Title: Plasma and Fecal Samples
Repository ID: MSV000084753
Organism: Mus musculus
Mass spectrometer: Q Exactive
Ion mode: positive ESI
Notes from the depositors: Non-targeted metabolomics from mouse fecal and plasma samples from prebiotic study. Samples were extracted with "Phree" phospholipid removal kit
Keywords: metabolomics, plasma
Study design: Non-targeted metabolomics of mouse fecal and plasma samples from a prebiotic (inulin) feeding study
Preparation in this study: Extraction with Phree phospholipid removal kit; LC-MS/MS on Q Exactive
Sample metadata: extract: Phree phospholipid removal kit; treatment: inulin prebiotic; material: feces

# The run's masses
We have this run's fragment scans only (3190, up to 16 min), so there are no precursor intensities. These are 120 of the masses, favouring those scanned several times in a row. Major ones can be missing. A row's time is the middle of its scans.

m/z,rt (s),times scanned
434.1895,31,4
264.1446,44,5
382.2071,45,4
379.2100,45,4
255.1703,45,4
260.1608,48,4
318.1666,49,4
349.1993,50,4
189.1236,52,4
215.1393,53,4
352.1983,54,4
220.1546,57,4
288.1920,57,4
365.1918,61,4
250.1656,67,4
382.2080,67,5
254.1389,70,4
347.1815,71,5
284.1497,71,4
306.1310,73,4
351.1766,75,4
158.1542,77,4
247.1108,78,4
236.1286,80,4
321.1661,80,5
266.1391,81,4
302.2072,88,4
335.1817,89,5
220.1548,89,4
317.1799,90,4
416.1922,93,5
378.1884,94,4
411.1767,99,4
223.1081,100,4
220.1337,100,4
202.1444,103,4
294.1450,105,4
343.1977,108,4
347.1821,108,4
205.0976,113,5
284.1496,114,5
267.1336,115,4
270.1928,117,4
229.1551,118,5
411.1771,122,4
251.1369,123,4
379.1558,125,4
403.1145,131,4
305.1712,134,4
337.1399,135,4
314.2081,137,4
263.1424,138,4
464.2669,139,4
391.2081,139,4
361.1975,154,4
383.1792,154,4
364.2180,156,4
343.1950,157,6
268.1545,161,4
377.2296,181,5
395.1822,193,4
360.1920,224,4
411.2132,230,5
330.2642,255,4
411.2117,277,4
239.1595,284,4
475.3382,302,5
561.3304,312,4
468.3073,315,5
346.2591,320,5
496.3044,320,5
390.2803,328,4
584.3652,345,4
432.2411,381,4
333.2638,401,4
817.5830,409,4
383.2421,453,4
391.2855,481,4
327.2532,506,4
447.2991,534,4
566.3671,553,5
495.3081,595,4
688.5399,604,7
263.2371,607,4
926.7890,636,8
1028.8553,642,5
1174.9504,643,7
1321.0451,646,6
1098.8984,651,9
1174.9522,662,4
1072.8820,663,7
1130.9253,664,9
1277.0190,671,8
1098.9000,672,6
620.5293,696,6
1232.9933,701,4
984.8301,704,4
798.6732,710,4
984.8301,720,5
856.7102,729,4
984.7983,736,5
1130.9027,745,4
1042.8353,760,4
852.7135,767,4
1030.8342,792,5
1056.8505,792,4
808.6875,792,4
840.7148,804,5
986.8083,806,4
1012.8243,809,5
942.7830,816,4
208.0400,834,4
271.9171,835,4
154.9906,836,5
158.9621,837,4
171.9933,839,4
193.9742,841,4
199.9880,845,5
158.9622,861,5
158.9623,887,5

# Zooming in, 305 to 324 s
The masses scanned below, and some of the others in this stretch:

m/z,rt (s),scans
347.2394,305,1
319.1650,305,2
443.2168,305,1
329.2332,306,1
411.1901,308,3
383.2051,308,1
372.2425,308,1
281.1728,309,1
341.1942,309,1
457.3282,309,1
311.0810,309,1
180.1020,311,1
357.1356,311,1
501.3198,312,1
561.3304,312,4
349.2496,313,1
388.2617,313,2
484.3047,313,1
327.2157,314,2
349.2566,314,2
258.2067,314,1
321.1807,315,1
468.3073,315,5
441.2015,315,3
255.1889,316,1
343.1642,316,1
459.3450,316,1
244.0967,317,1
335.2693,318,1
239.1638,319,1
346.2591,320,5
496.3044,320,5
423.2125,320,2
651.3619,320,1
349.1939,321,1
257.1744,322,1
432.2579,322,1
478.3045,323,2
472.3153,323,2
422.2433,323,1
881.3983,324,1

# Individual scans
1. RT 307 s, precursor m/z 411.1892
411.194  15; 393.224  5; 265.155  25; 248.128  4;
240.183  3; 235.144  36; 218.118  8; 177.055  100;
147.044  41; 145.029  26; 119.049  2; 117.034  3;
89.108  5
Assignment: Likely COc1cc(C=CC(=O)NCCCCNC(=O)C=Cc2ccc(O)cc2)ccc1O (C23H26N2O5, [M+H]+).
Candidates for C23H26N2O5 [M+H]+, with the chance of each:
COc1cc(C=CC(=O)NCCCCNC(=O)C=Cc2ccc(O)cc2)ccc1O 73%
Coumaroyl feruloylputrescine, COc1cc(C=CC(=O)N(CCCCN)C(=O)C=Cc2ccc(O)cc2)ccc1O 4%
none of these 23%
Fragment ions:
89.108 C4H13N2+
145.029 C9H5O2+
147.044 C9H7O2+ coumaroyl acylium
177.055 C10H9O3+ feruloyl acylium
218.118 C13H16NO2+ (*CCCCNC(=O)C=Cc1ccc(O)cc1)
235.144 C13H19N2O2+ (*NCCCCNC(=O)C=Cc1ccc(O)cc1)
265.155 C14H21N2O3+
411.194 C23H27N2O5+ precursor

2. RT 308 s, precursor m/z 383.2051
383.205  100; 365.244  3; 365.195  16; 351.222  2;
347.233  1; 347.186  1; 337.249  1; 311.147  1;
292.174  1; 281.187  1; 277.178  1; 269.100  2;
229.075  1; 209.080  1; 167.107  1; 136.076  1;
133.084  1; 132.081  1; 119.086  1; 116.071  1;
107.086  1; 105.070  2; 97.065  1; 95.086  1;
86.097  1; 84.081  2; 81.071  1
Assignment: Formula candidates: C14H32N4O6P+ 0.12. Losses from the precursor: H2O to 365.195. By mass alone: 116.071 C5H10NO2+, 105.070 C8H9+, 86.097 C5H12N+, 84.081 C5H10N+.

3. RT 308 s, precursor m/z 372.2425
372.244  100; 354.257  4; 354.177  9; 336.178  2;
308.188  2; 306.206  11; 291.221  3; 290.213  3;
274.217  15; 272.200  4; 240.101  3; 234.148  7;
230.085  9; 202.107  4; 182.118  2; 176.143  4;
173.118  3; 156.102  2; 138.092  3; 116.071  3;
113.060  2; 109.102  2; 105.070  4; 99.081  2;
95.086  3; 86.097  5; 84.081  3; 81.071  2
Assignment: By mass alone: 156.102 C8H14NO2+, 138.092 C8H12NO+, 116.071 C5H10NO2+, 113.060 C6H9O2+, 109.102 C8H13+, 105.070 C8H9+, 99.081 C6H11O+, 95.086 C7H11+, 86.097 C5H12N+, 84.081 C5H10N+, 81.071 C6H9+.

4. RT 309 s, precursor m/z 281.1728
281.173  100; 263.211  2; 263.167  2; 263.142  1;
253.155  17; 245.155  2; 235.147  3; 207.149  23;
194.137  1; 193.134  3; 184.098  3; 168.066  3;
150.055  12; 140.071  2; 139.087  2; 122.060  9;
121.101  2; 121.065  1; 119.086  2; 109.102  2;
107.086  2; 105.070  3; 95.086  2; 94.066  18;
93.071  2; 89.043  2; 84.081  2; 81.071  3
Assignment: Ion formula C14H26NaO4+; adduct and structure open. Another ion of the same compound would help confirm this.

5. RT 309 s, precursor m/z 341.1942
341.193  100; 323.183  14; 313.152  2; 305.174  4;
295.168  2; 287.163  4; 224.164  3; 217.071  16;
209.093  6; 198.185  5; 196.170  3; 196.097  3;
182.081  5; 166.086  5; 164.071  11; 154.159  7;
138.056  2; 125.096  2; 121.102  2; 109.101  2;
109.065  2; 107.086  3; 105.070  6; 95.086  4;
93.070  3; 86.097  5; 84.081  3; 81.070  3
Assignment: Losses from the precursor: H2O to 323.183, 2 H2O to 305.174, 3 H2O to 287.163. By mass alone: 154.159 C10H20N+, 138.056 C7H8NO2+, 125.096 C8H13O+, 121.102 C9H13+, 109.101 C8H13+, 107.086 C8H11+, 105.070 C8H9+, 95.086 C7H11+, 93.070 C7H9+, 86.097 C5H12N+, 84.081 C5H10N+, 81.070 C6H9+.

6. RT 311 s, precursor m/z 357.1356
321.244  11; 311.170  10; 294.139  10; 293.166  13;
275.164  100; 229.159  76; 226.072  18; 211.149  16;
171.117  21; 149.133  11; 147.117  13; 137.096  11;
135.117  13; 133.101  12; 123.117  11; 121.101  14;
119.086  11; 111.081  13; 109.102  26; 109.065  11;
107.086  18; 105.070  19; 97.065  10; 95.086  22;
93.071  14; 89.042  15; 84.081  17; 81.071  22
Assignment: By mass alone: 171.117 C13H15+, 149.133 C11H17+, 147.117 C11H15+, 135.117 C10H15+, 133.101 C10H13+, 123.117 C9H15+, 121.101 C9H13+, 119.086 C9H11+, 111.081 C7H11O+, 109.102 C8H13+, 109.065 C7H9O+, 107.086 C8H11+, 105.070 C8H9+, 97.065 C6H9O+, 95.086 C7H11+, 93.071 C7H9+, 84.081 C5H10N+, 81.071 C6H9+.

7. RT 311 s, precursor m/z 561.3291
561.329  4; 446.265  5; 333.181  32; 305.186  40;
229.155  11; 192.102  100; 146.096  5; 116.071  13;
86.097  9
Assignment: Tentative composition C29H45N4O7+.
Fragment ions:
86.097 C5H12N+
116.071 C5H10NO2+
146.096 C10H12N+
192.102 C11H14NO2+
229.155 C11H21N2O3+
305.186 C17H25N2O3+
333.181 C18H25N2O4+
446.265 C24H36N3O5+
561.329 C29H45N4O7+ precursor

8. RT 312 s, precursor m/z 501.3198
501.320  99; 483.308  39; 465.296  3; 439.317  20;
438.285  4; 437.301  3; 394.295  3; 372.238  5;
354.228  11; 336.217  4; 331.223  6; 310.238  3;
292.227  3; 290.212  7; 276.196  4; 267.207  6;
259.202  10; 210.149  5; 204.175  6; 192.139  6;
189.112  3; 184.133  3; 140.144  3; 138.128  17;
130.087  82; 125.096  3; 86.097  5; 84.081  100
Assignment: Formula candidates: C25H45N2O8+ 0.21. By mass alone: 138.128 C9H16N+, 130.087 C6H12NO2+, 84.081 C5H10N+.

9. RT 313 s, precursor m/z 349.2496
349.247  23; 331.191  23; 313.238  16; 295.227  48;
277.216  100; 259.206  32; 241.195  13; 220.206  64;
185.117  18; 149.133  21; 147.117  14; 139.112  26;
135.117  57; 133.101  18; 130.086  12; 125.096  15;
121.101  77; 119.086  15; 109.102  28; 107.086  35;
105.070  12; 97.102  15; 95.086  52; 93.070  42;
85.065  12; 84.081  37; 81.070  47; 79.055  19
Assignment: Formula candidates: C20H33N2O3+ 0.48. Losses from the precursor: C5H7NO3 to 220.206. By mass alone: 149.133 C11H17+, 147.117 C11H15+, 135.117 C10H15+, 133.101 C10H13+, 125.096 C8H13O+, 121.101 C9H13+, 119.086 C9H11+, 109.102 C8H13+, 107.086 C8H11+, 105.070 C8H9+, 97.102 C7H13+, 95.086 C7H11+, 93.070 C7H9+, 85.065 C5H9O+, 84.081 C5H10N+, 81.070 C6H9+, 79.055 C6H7+.

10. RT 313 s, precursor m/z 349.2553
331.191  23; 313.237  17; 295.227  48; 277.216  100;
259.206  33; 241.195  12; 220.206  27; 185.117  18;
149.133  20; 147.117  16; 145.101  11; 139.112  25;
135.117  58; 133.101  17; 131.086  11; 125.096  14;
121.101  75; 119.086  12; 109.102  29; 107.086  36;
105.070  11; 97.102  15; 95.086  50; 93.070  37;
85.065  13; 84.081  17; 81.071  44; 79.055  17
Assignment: By mass alone: 149.133 C11H17+, 147.117 C11H15+, 145.101 C11H13+, 135.117 C10H15+, 133.101 C10H13+, 131.086 C10H11+, 125.096 C8H13O+, 121.101 C9H13+, 119.086 C9H11+, 109.102 C8H13+, 107.086 C8H11+, 105.070 C8H9+, 97.102 C7H13+, 95.086 C7H11+, 93.070 C7H9+, 85.065 C5H9O+, 84.081 C5H10N+, 81.071 C6H9+, 79.055 C6H7+.

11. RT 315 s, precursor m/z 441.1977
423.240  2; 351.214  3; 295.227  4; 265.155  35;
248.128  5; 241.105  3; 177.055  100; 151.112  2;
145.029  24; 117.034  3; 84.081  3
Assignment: Formula candidates: C19H29N4O8+ 0.08.

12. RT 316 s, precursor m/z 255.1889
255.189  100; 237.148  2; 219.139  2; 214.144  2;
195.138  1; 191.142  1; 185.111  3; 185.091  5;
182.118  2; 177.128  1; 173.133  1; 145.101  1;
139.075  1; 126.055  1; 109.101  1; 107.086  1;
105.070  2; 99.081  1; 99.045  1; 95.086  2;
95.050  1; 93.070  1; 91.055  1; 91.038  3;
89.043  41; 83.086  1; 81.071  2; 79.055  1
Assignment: Formula candidates: C14H27N2S+ 0.23.

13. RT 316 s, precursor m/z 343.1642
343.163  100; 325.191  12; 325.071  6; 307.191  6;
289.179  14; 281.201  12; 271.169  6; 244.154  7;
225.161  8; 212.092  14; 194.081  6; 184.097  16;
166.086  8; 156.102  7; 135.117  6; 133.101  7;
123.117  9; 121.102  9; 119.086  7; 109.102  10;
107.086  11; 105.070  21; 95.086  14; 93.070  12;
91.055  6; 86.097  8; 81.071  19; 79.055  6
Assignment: C17H24N2NaO4+; most likely C17H24N2O4 as [M+Na]+. No structure assigned. Another ion of the same compound would help confirm this.
Fragment ions:
79.055 C6H7+
81.071 C6H9+
86.097 C5H12N+
91.055 C7H7+
93.070 C7H9+
95.086 C7H11+
105.070 C8H9+
107.086 C8H11+
109.102 C8H13+
119.086 C9H11+
121.102 C9H13+
123.117 C9H15+
133.101 C10H13+
135.117 C10H15+
156.102 C8H14NO2+
166.086 C9H12NO2+
184.097 C9H14NO3+
194.081 C10H12NO3+
212.092 C10H14NO4+
244.154 C12H22NO4+
343.163 C17H24N2NaO4+ precursor

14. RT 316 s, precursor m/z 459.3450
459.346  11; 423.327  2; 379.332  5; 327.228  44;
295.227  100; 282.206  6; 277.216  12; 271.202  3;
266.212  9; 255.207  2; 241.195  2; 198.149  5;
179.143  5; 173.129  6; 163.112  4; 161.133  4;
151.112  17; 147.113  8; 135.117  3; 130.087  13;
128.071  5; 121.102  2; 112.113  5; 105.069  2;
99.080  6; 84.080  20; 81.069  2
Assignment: Tentative composition C24H47N2O6+. A better scan would help confirm this.
Fragment ions:
84.080 C5H10N+
99.080 C6H11O+
112.113 C7H14N+
128.071 C6H10NO2+
130.087 C6H12NO2+
147.113 C6H15N2O2+
151.112 C10H15O+
173.129 C8H17N2O2+
179.143 C12H19O+
198.149 C11H20NO2+
266.212 C16H28NO2+
282.206 C16H28NO3+
295.227 C18H31O3+
327.228 C17H31N2O4+
379.332 C23H43N2O2+
459.346 C24H47N2O6+ precursor

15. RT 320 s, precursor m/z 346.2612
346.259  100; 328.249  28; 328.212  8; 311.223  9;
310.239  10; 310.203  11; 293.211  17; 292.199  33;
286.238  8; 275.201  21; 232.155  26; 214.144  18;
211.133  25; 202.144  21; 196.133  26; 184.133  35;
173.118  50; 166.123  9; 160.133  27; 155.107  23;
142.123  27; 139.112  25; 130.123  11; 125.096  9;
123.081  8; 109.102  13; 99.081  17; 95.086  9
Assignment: By mass alone: 142.123 C8H16NO+, 139.112 C9H15O+, 130.123 C7H16NO+, 125.096 C8H13O+, 123.081 C8H11O+, 109.102 C8H13+, 99.081 C6H11O+, 95.086 C7H11+.

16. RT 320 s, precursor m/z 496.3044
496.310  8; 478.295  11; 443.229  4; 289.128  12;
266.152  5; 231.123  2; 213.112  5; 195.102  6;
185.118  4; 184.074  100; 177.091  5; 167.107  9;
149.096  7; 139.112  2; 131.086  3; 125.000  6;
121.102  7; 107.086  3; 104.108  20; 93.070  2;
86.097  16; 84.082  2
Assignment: Probably PC 15:0, C23H46NO8P, as [M+H]+. A better scan would help confirm this.
Fragment ions:
86.097 C5H12N+
104.108 C5H14NO+
121.102 C9H13+
125.000 C2H6O4P+
149.096 C10H13O+
167.107 C10H15O2+
177.091 C11H13O2+
184.074 C5H15NO4P+
195.102 C11H15O3+
213.112 C11H17O4+
266.152 C11H25NO4P+
478.295 C23H45NO7P+
496.310 C23H47NO8P+ precursor

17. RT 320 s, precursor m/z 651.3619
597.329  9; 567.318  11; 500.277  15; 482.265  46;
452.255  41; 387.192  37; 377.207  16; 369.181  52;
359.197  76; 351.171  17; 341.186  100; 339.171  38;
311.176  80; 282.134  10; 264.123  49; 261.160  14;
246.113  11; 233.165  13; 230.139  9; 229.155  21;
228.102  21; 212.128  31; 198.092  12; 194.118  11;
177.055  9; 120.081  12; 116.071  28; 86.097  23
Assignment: Tentative composition C32H51N4O10+.
Fragment ions:
86.097 C5H12N+
116.071 C5H10NO2+
120.081 C8H10N+
177.055 C10H9O3+
194.118 C11H16NO2+
198.092 C13H12NO+
212.128 C11H18NO3+
228.102 C14H14NO2+
229.155 C11H21N2O3+
230.139 C11H20NO4+
233.165 C14H21N2O+
246.113 C14H16NO3+
261.160 C15H21N2O2+
264.123 C14H18NO4+
282.134 C14H20NO5+
311.176 C19H23N2O2+
339.171 C20H23N2O3+
341.186 C20H25N2O3+
351.171 C21H23N2O3+
359.197 C20H27N2O4+
369.181 C21H25N2O4+
377.207 C20H29N2O5+
387.192 C21H27N2O5+
500.277 C27H38N3O6+
597.329 C32H45N4O7+

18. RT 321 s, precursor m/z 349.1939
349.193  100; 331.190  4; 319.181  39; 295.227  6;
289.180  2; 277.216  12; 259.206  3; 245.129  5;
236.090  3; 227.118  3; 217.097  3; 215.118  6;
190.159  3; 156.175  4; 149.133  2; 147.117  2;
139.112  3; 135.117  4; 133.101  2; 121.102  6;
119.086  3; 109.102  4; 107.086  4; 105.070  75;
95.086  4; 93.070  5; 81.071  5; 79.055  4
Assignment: By mass alone: 156.175 C10H22N+, 121.102 C9H13+, 107.086 C8H11+, 105.070 C8H9+, 95.086 C7H11+, 93.070 C7H9+, 81.071 C6H9+.

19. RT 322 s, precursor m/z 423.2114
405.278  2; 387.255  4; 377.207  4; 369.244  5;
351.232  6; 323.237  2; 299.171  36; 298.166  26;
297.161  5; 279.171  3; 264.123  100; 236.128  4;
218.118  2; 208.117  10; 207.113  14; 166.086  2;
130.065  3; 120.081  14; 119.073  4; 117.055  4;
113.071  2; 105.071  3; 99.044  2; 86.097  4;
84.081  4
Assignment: C21H31N2O7+; most likely C21H30N2O7 as [M+H]+. No structure assigned. Class: Carboxylic acids and derivatives.
Candidates for C21H30N2O7 [M+H]+, with the chance of each:
CC(C)CC(NC(=O)C(Cc1ccccc1)NC(CCCC(=O)O)C(=O)O)C(=O)O (in silico) 10%
CCC(C)C(NC(=O)C(Cc1ccccc1)NC(CCCC(=O)O)C(=O)O)C(=O)O (in silico) 4%
none of these 86%
Fragment ions:
84.081 C5H10N+
120.081 C8H10N+
207.113 C11H15N2O2+
264.123 C14H18NO4+
297.161 C18H21N2O2+
298.166 C15H24NO5+

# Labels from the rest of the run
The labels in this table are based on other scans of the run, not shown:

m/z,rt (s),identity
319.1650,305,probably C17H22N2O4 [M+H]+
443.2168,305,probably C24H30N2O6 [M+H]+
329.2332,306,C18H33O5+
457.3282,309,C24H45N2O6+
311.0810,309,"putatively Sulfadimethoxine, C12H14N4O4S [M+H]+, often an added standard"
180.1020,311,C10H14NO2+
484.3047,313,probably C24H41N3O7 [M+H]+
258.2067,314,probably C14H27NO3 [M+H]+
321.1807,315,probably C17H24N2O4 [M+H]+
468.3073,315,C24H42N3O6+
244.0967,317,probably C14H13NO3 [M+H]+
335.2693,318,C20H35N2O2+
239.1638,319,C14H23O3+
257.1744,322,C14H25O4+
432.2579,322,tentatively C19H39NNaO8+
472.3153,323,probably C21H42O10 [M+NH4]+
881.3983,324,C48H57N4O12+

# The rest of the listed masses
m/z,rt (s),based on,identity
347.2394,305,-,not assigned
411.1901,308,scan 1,"likely COc1cc(C=CC(=O)NCCCCNC(=O)C=Cc2ccc(O)cc2)ccc1O, C23H26N2O5 [M+H]+"
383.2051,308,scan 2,not assigned
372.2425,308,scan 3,not assigned
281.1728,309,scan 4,probably C14H26NaO4+
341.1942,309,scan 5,not assigned
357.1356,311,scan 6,not assigned
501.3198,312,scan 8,not assigned
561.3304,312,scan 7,tentatively C29H45N4O7+
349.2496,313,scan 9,not assigned
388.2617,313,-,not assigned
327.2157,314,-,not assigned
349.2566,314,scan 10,not assigned
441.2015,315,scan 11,not assigned
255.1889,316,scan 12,not assigned
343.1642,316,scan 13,probably C17H24N2O4 [M+Na]+
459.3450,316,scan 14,tentatively C24H47N2O6+
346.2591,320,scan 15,not assigned
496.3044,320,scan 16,"likely PC 15:0, C23H46NO8P [M+H]+"
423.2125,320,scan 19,probably C21H30N2O7 [M+H]+
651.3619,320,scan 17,tentatively C32H51N4O10+
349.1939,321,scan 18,not assigned
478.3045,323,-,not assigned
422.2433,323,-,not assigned